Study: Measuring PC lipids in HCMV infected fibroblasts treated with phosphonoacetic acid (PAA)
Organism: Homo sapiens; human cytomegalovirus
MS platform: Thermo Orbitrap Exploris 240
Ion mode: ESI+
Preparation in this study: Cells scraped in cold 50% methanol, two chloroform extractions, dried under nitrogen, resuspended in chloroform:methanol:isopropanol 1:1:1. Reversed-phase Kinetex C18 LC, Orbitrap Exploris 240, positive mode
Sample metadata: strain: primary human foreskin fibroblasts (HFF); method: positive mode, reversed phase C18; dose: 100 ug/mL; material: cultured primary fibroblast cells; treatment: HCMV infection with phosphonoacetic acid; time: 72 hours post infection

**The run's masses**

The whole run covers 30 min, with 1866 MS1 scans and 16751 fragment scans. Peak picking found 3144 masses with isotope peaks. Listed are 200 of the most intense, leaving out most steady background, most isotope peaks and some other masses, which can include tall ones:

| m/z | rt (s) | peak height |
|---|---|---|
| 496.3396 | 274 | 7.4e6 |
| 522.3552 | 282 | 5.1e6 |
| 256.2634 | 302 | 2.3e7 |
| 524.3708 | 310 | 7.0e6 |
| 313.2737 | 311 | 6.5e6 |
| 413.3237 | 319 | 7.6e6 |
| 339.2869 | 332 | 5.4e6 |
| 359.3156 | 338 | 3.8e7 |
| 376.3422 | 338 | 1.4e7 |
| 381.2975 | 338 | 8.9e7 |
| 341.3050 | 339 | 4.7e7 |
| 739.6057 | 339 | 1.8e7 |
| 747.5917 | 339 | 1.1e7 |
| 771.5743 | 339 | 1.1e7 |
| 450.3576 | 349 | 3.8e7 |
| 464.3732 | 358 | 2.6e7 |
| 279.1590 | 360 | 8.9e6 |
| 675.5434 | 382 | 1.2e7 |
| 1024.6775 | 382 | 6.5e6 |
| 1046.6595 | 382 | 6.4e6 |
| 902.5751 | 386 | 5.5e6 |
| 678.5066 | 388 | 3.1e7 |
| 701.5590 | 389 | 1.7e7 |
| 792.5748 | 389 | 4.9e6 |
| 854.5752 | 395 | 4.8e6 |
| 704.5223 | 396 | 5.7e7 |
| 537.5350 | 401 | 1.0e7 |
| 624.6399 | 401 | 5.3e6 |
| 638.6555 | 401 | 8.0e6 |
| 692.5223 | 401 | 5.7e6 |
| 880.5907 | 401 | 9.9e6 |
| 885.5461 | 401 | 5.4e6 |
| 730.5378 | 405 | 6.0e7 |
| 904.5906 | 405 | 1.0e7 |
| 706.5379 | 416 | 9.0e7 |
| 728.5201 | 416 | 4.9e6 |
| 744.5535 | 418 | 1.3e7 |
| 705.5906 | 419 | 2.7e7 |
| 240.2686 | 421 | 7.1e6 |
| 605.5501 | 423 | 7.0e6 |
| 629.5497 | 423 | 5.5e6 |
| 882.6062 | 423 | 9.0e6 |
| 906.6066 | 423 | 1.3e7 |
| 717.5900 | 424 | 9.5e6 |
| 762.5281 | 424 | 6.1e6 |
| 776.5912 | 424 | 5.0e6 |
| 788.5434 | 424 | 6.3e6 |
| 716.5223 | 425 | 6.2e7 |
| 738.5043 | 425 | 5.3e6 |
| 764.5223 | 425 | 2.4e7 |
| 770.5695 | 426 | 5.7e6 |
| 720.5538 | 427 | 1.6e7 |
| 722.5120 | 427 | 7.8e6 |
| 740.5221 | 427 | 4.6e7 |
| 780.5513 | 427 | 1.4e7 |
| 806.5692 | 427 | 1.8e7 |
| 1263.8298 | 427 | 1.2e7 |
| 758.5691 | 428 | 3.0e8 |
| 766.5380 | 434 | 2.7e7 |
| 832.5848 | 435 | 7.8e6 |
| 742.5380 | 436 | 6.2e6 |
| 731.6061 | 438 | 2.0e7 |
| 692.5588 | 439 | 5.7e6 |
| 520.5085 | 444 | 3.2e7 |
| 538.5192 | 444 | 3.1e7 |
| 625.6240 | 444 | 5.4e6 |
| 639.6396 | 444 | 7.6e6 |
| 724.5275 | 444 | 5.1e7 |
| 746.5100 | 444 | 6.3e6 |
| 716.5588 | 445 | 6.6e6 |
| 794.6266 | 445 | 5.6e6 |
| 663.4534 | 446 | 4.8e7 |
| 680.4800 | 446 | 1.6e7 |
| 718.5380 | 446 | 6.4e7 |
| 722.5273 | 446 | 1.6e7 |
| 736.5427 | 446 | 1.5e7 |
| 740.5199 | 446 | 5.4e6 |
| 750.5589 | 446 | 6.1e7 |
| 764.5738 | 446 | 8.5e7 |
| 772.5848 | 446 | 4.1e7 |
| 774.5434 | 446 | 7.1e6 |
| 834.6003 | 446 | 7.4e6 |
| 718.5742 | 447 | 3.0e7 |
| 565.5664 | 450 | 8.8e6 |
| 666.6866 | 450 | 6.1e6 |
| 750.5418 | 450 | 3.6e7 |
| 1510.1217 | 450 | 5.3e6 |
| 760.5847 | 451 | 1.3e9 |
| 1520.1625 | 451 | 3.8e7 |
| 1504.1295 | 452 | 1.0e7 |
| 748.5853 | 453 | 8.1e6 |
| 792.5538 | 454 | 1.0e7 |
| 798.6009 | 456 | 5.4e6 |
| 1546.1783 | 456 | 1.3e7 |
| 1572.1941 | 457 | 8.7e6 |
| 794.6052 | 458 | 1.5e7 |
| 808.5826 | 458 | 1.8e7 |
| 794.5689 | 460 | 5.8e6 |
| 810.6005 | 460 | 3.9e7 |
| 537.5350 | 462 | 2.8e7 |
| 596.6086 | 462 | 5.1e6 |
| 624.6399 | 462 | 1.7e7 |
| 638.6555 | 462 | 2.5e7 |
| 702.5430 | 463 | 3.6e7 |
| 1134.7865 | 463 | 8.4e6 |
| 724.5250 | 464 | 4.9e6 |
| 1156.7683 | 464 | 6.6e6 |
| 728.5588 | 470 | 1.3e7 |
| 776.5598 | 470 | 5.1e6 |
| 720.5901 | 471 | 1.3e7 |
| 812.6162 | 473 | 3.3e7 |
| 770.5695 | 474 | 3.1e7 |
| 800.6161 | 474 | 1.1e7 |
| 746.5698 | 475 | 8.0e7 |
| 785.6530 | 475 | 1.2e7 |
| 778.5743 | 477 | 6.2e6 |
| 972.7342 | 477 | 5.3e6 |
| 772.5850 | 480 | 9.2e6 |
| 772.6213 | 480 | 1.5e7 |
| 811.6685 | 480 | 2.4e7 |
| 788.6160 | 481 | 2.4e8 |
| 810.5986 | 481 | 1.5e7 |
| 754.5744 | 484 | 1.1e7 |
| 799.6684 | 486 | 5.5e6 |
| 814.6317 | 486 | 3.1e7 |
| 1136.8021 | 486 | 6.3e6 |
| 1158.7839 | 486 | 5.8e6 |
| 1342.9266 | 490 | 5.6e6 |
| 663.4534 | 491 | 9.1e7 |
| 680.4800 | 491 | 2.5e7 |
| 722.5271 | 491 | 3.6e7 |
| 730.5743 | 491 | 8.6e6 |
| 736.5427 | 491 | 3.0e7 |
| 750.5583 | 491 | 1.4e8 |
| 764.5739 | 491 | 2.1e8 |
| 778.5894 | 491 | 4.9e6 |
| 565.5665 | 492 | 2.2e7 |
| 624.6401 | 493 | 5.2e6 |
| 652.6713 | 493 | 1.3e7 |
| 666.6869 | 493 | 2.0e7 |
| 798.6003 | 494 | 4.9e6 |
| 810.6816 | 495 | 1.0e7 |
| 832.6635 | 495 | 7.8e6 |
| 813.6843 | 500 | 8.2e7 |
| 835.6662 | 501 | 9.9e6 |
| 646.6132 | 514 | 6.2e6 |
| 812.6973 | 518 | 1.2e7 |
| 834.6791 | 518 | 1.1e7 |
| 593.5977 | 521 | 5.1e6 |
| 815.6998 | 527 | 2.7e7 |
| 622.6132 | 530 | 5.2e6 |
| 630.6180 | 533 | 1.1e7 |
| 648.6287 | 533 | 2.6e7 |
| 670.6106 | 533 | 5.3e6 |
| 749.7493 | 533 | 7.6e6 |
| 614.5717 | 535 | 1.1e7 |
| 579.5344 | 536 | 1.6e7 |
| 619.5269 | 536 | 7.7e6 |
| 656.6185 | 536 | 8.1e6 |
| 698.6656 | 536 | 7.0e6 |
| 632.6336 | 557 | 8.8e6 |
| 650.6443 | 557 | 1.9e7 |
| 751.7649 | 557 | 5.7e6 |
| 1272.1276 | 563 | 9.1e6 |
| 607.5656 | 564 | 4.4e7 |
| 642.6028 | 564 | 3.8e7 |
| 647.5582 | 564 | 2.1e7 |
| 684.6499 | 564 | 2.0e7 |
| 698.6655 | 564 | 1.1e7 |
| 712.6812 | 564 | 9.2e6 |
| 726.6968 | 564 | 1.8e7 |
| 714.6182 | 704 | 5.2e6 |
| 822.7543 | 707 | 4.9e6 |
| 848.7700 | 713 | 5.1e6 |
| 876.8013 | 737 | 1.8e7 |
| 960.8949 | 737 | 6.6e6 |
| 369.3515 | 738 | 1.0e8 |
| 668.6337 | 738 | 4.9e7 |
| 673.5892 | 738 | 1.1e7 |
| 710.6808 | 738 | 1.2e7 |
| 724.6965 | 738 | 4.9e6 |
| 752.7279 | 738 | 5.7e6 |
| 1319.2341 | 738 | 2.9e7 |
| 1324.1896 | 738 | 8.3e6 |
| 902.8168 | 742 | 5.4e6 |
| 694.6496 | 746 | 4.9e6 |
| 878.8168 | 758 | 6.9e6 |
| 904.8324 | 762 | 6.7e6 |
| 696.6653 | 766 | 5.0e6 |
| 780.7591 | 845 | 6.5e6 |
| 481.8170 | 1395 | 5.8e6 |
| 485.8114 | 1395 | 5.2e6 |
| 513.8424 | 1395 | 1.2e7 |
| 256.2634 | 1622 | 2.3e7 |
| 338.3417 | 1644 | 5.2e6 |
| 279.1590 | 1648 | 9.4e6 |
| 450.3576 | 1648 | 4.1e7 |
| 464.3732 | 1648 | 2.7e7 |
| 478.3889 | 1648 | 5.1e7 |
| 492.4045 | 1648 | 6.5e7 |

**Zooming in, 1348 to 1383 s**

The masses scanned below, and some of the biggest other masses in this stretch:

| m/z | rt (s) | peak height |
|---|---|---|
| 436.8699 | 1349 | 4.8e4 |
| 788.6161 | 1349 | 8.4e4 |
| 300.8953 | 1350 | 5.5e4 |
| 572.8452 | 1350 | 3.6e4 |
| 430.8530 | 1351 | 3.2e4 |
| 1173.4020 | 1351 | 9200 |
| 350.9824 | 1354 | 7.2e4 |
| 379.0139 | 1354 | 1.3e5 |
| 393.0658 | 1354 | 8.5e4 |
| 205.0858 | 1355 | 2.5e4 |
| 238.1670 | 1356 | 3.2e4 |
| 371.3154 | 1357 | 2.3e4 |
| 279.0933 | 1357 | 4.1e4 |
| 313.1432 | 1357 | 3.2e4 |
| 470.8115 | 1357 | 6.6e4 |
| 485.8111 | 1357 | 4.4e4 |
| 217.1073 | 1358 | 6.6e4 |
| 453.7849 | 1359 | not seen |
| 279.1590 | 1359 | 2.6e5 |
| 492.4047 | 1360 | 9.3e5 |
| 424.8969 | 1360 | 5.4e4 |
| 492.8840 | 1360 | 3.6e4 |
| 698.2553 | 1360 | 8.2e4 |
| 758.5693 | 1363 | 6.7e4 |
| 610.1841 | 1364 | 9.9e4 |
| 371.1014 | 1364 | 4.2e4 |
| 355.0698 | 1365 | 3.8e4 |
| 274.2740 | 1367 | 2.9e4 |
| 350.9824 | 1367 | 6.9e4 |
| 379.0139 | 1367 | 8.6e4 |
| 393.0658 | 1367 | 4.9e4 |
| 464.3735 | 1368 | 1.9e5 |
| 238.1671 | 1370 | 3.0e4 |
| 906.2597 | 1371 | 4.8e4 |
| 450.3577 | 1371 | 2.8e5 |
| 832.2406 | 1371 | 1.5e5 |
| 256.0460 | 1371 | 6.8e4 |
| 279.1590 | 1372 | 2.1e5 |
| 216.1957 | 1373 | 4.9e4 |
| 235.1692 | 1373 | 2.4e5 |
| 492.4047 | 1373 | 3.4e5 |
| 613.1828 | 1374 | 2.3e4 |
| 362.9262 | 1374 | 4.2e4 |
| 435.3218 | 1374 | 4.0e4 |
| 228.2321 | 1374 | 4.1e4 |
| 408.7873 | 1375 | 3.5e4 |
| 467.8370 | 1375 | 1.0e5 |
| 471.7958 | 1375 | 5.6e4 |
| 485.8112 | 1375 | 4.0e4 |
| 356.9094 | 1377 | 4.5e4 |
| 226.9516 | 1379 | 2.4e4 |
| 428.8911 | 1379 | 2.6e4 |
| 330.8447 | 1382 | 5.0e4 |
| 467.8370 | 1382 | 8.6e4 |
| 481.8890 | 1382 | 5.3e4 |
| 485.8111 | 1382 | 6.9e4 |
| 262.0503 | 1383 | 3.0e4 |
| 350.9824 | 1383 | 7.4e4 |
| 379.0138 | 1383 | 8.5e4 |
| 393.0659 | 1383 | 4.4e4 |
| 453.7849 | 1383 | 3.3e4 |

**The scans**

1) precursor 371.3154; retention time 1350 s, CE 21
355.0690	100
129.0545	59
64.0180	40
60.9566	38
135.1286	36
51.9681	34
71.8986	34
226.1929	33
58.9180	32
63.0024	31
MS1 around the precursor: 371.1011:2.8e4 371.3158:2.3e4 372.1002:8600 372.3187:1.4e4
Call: Likely siloxane background ion. This scan alone may not settle the call. The spectrum may be mixed.

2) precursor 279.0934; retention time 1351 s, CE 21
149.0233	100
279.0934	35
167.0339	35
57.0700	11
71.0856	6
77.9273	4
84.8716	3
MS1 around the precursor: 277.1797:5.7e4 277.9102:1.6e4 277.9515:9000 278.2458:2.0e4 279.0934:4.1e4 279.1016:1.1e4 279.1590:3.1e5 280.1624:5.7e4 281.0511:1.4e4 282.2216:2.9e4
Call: Formula: undetermined. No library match. The spectrum may be mixed.

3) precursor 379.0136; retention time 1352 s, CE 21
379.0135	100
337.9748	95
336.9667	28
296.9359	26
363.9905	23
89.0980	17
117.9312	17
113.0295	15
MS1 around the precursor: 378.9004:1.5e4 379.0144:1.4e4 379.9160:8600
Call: Likely inorganic or metal-containing ion. The spectrum may be mixed.

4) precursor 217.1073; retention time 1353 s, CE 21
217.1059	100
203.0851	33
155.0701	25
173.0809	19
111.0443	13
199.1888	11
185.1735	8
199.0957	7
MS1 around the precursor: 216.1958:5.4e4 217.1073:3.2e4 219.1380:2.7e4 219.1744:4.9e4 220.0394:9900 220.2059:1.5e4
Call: Ion formula probably C10H17O5+. The call may need more than this one scan.
Chance of each structure: 10% bis(2-hydroxyethyl) hexanedioate, O=C(CCCCC(=O)OCCO)OCCO as [M+H-H2O]+ | 10% Lactone G (AA-DEG), O=C1CCCCC(=O)OCCOCCO1 as [M+H]+ | 7% 6-[2-(2-hydroxyethoxy)ethoxy]-6-oxohexanoic acid, O=C(O)CCCCC(=O)OCCOCCO as [M+H-H2O]+ | 73% not listed
Fragment ions: 217.1059 = C10H17O5+ (precursor) | 199.0957 = C10H15O4+ (H2O lost) | 173.0809 = C8H13O4+ (C2H4O lost) | 155.0701 = C8H11O3+ (C2H6O2 lost) | 111.0443 = C6H7O2+

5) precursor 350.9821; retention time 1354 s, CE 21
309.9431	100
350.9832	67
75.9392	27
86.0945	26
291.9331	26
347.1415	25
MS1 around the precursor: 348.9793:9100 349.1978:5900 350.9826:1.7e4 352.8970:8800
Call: Likely inorganic or metal-containing ion.

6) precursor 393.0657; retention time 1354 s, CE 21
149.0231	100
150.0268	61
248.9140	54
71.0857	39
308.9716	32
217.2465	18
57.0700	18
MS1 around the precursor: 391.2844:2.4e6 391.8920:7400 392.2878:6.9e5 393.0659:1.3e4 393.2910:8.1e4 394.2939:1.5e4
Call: Ranked ion formulas (unconfirmed): C14H22BrN2O6+, score 0.11. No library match. The spectrum may be mixed.

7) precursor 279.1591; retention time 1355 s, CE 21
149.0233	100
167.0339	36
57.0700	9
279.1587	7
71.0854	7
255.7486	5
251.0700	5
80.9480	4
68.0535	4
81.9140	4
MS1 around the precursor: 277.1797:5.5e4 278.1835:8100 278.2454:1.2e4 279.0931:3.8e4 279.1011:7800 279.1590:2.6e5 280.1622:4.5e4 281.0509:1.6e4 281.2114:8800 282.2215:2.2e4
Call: [M+H]+ of C16H22O4; best candidate, uncertain: MEHP, CCCCC(CC)COC(=O)c1ccccc1C(=O)O. Class: Benzene and substituted derivatives.
Chance of each structure for C16H22O4 [M+H]+: 66% MEHP, CCCCC(CC)COC(=O)c1ccccc1C(=O)O | 4% Octyl hydrogen phthalate, CCCCCCCCOC(=O)c1ccccc1C(=O)O | 30% not listed
Fragment ions: 279.1587 = C16H23O4+ (precursor) | 167.0339 = C8H7O4+ | 149.0233 = C8H5O3+ | 71.0854 = C5H11+ | 57.0700 = C4H9+

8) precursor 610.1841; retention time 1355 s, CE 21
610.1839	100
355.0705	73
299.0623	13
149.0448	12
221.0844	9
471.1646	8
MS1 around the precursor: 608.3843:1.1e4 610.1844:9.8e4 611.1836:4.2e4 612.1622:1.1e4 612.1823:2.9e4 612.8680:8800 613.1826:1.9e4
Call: Likely siloxane background ion. This scan alone may not settle the call.

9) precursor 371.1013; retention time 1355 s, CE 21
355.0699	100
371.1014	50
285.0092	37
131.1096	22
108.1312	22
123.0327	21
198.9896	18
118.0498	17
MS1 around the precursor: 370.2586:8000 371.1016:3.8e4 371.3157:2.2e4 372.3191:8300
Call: Likely siloxane background ion. This scan alone may not settle the call.

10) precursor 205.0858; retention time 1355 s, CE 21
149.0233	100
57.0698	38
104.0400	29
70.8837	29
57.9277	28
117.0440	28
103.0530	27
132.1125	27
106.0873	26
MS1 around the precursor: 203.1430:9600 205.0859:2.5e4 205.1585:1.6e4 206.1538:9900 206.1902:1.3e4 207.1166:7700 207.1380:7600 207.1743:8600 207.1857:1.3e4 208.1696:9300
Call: Ion formula probably C12H13O3+.

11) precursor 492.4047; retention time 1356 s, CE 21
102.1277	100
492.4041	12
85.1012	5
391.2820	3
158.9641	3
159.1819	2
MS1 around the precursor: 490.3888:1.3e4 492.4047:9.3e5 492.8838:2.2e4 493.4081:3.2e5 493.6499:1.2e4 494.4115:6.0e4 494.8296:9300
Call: [M+H]+ of C30H53NO4; best candidate, uncertain: CCCCCCNC(=O)CCC(C)C1CCC2C3C(O)CC4CC(O)CCC4(C)C3CC(O)C12C.
Chance of each structure for C30H53NO4 [M+H]+: 51% CCCCCCNC(=O)CCC(C)C1CCC2C3C(O)CC4CC(O)CCC4(C)C3CC(O)C12C | 4% CCCCCCNC(=O)CCC(C)C1CCC2C3C(O)C(O)C4CC(O)CCC4(C)C3CCC12C (in silico) | 45% not listed
Fragment ions: 492.4041 = C30H54NO4+ (precursor) | 102.1277 = C6H16N+ | 85.1012 = C6H13+

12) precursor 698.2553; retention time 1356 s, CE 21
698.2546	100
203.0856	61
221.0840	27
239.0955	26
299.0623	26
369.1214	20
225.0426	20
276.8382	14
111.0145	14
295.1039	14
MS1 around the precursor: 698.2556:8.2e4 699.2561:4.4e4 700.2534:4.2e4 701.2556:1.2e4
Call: Likely siloxane background ion. This scan alone may not settle the call.

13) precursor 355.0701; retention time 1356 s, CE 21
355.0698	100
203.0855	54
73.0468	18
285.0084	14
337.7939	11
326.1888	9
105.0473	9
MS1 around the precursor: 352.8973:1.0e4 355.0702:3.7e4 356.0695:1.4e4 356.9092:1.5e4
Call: Likely siloxane background ion.

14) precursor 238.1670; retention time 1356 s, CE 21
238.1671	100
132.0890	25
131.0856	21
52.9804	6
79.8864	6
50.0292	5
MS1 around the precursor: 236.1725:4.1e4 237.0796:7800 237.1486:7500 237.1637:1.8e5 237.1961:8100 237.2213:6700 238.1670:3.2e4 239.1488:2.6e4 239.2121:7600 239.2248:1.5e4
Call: The ion is C18H21+. The selected precursor is its M+1 isotope peak.

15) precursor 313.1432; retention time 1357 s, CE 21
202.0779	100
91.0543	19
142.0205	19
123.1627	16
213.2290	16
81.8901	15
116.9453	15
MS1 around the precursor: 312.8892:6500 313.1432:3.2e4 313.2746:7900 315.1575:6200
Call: Ion formula probably C19H21O4+. This scan alone may not settle the call.
Fragment ions: 202.0779 = C16H10+• | 91.0543 = C7H7+

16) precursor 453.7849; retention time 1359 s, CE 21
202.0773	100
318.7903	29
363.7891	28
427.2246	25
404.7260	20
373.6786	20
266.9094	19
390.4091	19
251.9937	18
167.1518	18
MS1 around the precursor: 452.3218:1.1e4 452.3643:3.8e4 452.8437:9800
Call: Likely inorganic or metal-containing ion. This scan alone may not settle the call.

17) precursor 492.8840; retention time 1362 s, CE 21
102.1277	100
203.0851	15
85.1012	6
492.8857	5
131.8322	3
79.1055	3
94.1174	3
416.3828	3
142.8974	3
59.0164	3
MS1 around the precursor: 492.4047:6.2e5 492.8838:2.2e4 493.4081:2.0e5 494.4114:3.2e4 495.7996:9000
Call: Formula: undetermined. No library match. The spectrum may be mixed.

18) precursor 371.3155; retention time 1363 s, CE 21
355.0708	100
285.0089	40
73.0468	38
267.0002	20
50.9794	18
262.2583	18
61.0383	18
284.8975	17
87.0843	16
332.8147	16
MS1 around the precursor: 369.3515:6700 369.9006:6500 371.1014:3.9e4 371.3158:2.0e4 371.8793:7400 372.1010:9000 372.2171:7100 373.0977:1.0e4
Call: Likely siloxane background ion. This scan alone may not settle the call. The spectrum may be mixed.

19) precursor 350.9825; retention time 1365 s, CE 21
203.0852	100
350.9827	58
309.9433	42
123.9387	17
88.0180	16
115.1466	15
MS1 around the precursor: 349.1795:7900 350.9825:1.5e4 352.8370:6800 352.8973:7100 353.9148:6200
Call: Likely inorganic or metal-containing ion. This scan alone may not settle the call.

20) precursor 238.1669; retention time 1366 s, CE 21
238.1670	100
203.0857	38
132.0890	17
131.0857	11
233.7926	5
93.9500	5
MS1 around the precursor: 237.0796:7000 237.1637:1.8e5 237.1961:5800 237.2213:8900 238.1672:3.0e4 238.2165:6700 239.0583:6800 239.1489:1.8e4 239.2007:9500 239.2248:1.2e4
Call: The ion is C18H21+. The selected precursor is its M+1 isotope peak.

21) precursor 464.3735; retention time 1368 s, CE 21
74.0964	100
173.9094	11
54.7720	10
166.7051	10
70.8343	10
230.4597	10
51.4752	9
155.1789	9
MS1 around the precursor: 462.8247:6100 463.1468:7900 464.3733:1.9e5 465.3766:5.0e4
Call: Ion formula probably C28H50NO4+.
Fragment ions: 155.1789 = C11H23+ | 74.0964 = C4H12N+

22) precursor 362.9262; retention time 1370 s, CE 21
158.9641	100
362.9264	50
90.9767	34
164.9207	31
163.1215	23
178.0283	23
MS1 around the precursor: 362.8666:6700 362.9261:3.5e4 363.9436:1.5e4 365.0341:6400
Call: Likely salt cluster ion.

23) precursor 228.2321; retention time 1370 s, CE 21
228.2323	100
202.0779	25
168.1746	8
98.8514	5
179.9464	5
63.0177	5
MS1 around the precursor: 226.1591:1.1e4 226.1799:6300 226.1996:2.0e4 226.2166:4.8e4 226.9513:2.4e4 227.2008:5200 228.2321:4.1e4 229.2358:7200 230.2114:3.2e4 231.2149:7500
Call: The ion is C14H30NO+. This scan alone may not settle the call.

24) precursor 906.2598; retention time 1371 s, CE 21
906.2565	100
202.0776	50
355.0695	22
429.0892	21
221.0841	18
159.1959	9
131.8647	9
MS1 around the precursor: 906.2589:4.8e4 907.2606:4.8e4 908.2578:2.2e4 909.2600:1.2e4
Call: Likely siloxane background ion.

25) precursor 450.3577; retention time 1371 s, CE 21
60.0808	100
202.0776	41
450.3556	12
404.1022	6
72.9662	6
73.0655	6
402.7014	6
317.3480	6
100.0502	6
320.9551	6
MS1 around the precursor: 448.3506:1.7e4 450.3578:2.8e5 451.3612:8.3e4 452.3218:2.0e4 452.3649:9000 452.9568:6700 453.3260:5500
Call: Ion formula probably C27H48NO4+.
Fragment ions: 450.3556 = C27H48NO4+ (precursor) | 73.0655 = C4H9O+ | 60.0808 = C3H10N+

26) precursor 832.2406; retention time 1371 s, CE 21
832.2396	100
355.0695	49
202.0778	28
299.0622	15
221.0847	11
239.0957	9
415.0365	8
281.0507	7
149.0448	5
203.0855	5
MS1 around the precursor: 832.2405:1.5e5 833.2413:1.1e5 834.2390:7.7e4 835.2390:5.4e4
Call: Formula: undetermined. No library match.

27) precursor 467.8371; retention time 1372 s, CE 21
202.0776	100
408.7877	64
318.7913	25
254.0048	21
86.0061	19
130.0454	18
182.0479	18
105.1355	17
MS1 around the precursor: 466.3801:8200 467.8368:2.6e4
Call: Likely inorganic or metal-containing ion.

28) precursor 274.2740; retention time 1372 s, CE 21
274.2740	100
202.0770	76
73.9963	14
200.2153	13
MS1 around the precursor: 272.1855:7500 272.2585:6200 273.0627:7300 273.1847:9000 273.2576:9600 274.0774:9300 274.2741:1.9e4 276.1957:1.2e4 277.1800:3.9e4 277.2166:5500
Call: Ion formula probably C16H36NO2+.

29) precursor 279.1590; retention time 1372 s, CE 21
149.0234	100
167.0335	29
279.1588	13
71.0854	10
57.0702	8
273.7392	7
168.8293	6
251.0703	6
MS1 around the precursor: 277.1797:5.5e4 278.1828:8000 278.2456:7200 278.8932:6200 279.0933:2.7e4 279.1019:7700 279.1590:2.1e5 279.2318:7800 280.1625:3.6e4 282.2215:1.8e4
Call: [M+H]+ of C16H22O4; best candidate, uncertain: MEHP, CCCCC(CC)COC(=O)c1ccccc1C(=O)O. Class: Benzene and substituted derivatives.
Chance of each structure for C16H22O4 [M+H]+: 66% MEHP, CCCCC(CC)COC(=O)c1ccccc1C(=O)O | 4% Octyl hydrogen phthalate, CCCCCCCCOC(=O)c1ccccc1C(=O)O | 30% not listed
Fragment ions: 279.1588 = C16H23O4+ (precursor) | 167.0335 = C8H7O4+ | 149.0234 = C8H5O3+ | 71.0854 = C5H11+ | 57.0702 = C4H9+

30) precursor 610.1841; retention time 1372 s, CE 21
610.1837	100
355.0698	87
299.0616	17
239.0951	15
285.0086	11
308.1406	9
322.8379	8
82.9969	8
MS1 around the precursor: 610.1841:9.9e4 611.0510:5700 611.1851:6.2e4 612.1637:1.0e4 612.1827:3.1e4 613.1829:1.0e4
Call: Likely siloxane background ion. This scan alone may not settle the call.

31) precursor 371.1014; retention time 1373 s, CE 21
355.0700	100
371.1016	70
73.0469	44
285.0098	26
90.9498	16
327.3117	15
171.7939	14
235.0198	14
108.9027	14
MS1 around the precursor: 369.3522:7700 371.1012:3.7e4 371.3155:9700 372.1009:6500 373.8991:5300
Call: Likely siloxane background ion.

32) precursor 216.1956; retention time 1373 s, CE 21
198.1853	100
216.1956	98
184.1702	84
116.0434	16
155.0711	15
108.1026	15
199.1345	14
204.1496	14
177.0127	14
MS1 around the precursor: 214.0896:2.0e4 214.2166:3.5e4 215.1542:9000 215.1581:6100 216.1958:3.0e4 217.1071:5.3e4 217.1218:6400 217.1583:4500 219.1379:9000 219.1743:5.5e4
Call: C12H26NO2+; most likely C12H25NO2 as [M+H]+. No structure assigned. This scan alone may not settle the call.
Fragment ions: 216.1956 = C12H26NO2+ (precursor) | 198.1853 = C12H24NO+ (H2O lost) | 184.1702 = C11H22NO+ (CH4O lost)

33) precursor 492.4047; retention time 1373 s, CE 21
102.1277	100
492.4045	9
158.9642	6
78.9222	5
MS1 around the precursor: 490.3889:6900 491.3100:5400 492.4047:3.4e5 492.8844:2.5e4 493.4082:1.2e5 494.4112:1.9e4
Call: Tentatively CCCCCCNC(=O)CCC(C)C1CCC2C3C(O)CC4CC(O)CCC4(C)C3CC(O)C12C or a related isomer (C30H53NO4, [M+H]+). This scan alone may not settle the call.
Chance of each structure for C30H53NO4 [M+H]+: 36% CCCCCCNC(=O)CCC(C)C1CCC2C3C(O)CC4CC(O)CCC4(C)C3CC(O)C12C | 5% CCCCCCNC(=O)CCC(C)C1CCC2C3C(O)C(O)C4CC(O)CCC4(C)C3CCC12C (in silico) | 59% not listed
Fragment ions: 492.4045 = C30H54NO4+ (precursor) | 102.1277 = C6H16N+

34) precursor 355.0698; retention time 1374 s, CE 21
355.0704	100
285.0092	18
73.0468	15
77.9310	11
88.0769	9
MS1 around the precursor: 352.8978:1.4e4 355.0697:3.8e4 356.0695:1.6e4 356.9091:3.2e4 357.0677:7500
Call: Likely siloxane background ion. This scan alone may not settle the call.

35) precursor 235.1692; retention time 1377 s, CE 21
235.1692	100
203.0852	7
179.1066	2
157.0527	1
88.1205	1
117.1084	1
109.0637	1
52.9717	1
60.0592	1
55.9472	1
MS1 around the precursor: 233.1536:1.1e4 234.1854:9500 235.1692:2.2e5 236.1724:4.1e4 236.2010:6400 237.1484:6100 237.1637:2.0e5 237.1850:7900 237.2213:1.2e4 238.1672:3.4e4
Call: Ion formula probably C15H23O2+. This scan alone may not settle the call.

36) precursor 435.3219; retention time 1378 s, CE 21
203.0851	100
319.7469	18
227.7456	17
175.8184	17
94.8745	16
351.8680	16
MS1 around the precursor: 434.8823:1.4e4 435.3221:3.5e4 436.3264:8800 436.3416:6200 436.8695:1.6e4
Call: Ranked ion formulas (unconfirmed): C25H43N2O4+, score 0.30. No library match.

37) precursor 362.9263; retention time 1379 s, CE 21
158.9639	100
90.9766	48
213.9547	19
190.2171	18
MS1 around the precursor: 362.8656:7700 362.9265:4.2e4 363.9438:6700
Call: Likely salt cluster ion.

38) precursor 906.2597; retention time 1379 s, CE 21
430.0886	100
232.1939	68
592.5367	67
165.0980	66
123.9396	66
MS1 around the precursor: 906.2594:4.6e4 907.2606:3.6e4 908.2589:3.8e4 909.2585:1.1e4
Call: Likely siloxane background ion. This scan alone may not settle the call.

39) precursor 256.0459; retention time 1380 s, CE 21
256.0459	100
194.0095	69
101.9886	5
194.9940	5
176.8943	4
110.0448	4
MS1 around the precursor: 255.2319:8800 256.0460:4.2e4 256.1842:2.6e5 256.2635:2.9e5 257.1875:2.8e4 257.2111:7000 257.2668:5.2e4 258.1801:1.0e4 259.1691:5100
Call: Ranked ion formulas (unconfirmed): C11H14NO2S2+, score 0.18. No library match. The spectrum may be mixed.

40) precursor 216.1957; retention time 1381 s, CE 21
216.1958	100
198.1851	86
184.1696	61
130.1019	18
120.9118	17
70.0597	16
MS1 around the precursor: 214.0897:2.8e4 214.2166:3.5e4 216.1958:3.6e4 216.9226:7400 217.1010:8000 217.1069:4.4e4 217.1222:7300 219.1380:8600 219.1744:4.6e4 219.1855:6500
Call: The ion is C12H26NO2+.
Fragment ions: 216.1958 = C12H26NO2+ (precursor) | 198.1851 = C12H24NO+ (H2O lost) | 184.1696 = C11H22NO+ (CH4O lost)

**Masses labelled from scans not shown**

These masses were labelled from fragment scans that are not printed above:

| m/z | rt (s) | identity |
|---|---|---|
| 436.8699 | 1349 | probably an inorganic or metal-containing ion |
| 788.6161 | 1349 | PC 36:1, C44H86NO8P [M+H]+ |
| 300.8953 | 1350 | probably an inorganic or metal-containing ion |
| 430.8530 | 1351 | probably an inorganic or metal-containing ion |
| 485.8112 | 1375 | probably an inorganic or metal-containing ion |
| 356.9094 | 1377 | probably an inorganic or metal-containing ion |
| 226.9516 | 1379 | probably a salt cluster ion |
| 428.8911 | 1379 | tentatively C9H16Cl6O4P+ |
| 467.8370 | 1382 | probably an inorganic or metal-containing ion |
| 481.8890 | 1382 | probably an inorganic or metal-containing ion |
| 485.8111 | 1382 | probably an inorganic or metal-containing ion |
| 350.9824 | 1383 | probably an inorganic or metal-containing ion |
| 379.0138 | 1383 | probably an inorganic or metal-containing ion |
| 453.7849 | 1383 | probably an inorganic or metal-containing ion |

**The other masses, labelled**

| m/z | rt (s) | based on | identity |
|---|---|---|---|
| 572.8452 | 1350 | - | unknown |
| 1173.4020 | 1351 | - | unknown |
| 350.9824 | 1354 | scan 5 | probably an inorganic or metal-containing ion |
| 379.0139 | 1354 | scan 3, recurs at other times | probably an inorganic or metal-containing ion (perhaps background, or a peak's tail) |
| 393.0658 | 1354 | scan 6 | unknown |
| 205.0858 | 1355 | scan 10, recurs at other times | tentatively C12H13O3+ (perhaps background, or a peak's tail) |
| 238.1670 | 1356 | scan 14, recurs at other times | perhaps an isotope peak of C18H21+ (perhaps background, or a peak's tail) |
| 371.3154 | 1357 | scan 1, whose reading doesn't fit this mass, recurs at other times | unknown (perhaps background, or a peak's tail) |
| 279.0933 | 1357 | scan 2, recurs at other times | unknown (perhaps background, or a peak's tail) |
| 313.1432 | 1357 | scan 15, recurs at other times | tentatively C19H21O4+ (perhaps background, or a peak's tail) |
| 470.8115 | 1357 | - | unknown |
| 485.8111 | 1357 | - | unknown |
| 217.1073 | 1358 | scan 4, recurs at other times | tentatively C10H17O5+ (perhaps background, or a peak's tail) |
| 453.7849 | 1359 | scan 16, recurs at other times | probably an inorganic or metal-containing ion (not in the survey scan, so doubtful) (perhaps background, or a peak's tail) |
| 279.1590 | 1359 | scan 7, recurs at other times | tentatively MEHP, C16H22O4 [M+H]+, usually a lab contaminant (perhaps background, or a peak's tail) |
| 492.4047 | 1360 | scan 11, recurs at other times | tentatively CCCCCCNC(=O)CCC(C)C1CCC2C3C(O)CC4CC(O)CCC4(C)C3CC(O)C12C, C30H53NO4 [M+H]+ (perhaps background, or a peak's tail) |
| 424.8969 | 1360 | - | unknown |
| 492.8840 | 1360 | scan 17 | unknown |
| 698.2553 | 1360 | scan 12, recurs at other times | probably a siloxane background ion (perhaps background, or a peak's tail) |
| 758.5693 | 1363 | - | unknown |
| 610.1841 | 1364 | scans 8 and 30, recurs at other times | probably a siloxane background ion (perhaps background, or a peak's tail) |
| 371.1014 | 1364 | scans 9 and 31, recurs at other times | probably a siloxane background ion (perhaps background, or a peak's tail) |
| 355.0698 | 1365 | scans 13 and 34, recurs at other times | probably a siloxane background ion (perhaps background, or a peak's tail) |
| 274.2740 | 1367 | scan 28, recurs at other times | tentatively C16H36NO2+ (perhaps background, or a peak's tail) |
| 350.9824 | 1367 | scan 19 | probably an inorganic or metal-containing ion |
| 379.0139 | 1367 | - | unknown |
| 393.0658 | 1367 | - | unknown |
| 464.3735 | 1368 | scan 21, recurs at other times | tentatively C28H50NO4+ (perhaps background, or a peak's tail) |
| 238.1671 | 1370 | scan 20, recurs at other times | perhaps an isotope peak of C18H21+ (perhaps background, or a peak's tail) |
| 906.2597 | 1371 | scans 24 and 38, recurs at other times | probably a siloxane background ion (perhaps background, or a peak's tail) |
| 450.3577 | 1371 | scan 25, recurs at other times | tentatively C27H48NO4+ (perhaps background, or a peak's tail) |
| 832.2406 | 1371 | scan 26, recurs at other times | unknown (perhaps background, or a peak's tail) |
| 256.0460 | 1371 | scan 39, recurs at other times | unknown (perhaps background, or a peak's tail) |
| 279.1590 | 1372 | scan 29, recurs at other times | tentatively MEHP, C16H22O4 [M+H]+, usually a lab contaminant (perhaps background, or a peak's tail) |
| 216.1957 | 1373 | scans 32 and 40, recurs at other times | probably C12H25NO2 [M+H]+ (perhaps background, or a peak's tail) |
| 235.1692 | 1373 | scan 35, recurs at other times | tentatively C15H23O2+ (perhaps background, or a peak's tail) |
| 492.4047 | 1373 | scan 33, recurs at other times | tentatively CCCCCCNC(=O)CCC(C)C1CCC2C3C(O)CC4CC(O)CCC4(C)C3CC(O)C12C or an isomer, C30H53NO4 [M+H]+ (perhaps background, or a peak's tail) |
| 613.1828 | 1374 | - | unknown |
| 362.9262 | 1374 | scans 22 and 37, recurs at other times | probably a salt cluster ion (perhaps background, or a peak's tail) |
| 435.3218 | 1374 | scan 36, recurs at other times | unknown (perhaps background, or a peak's tail) |
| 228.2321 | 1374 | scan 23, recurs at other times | probably C14H30NO+ (perhaps background, or a peak's tail) |
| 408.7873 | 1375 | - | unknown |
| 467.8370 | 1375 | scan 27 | probably an inorganic or metal-containing ion |
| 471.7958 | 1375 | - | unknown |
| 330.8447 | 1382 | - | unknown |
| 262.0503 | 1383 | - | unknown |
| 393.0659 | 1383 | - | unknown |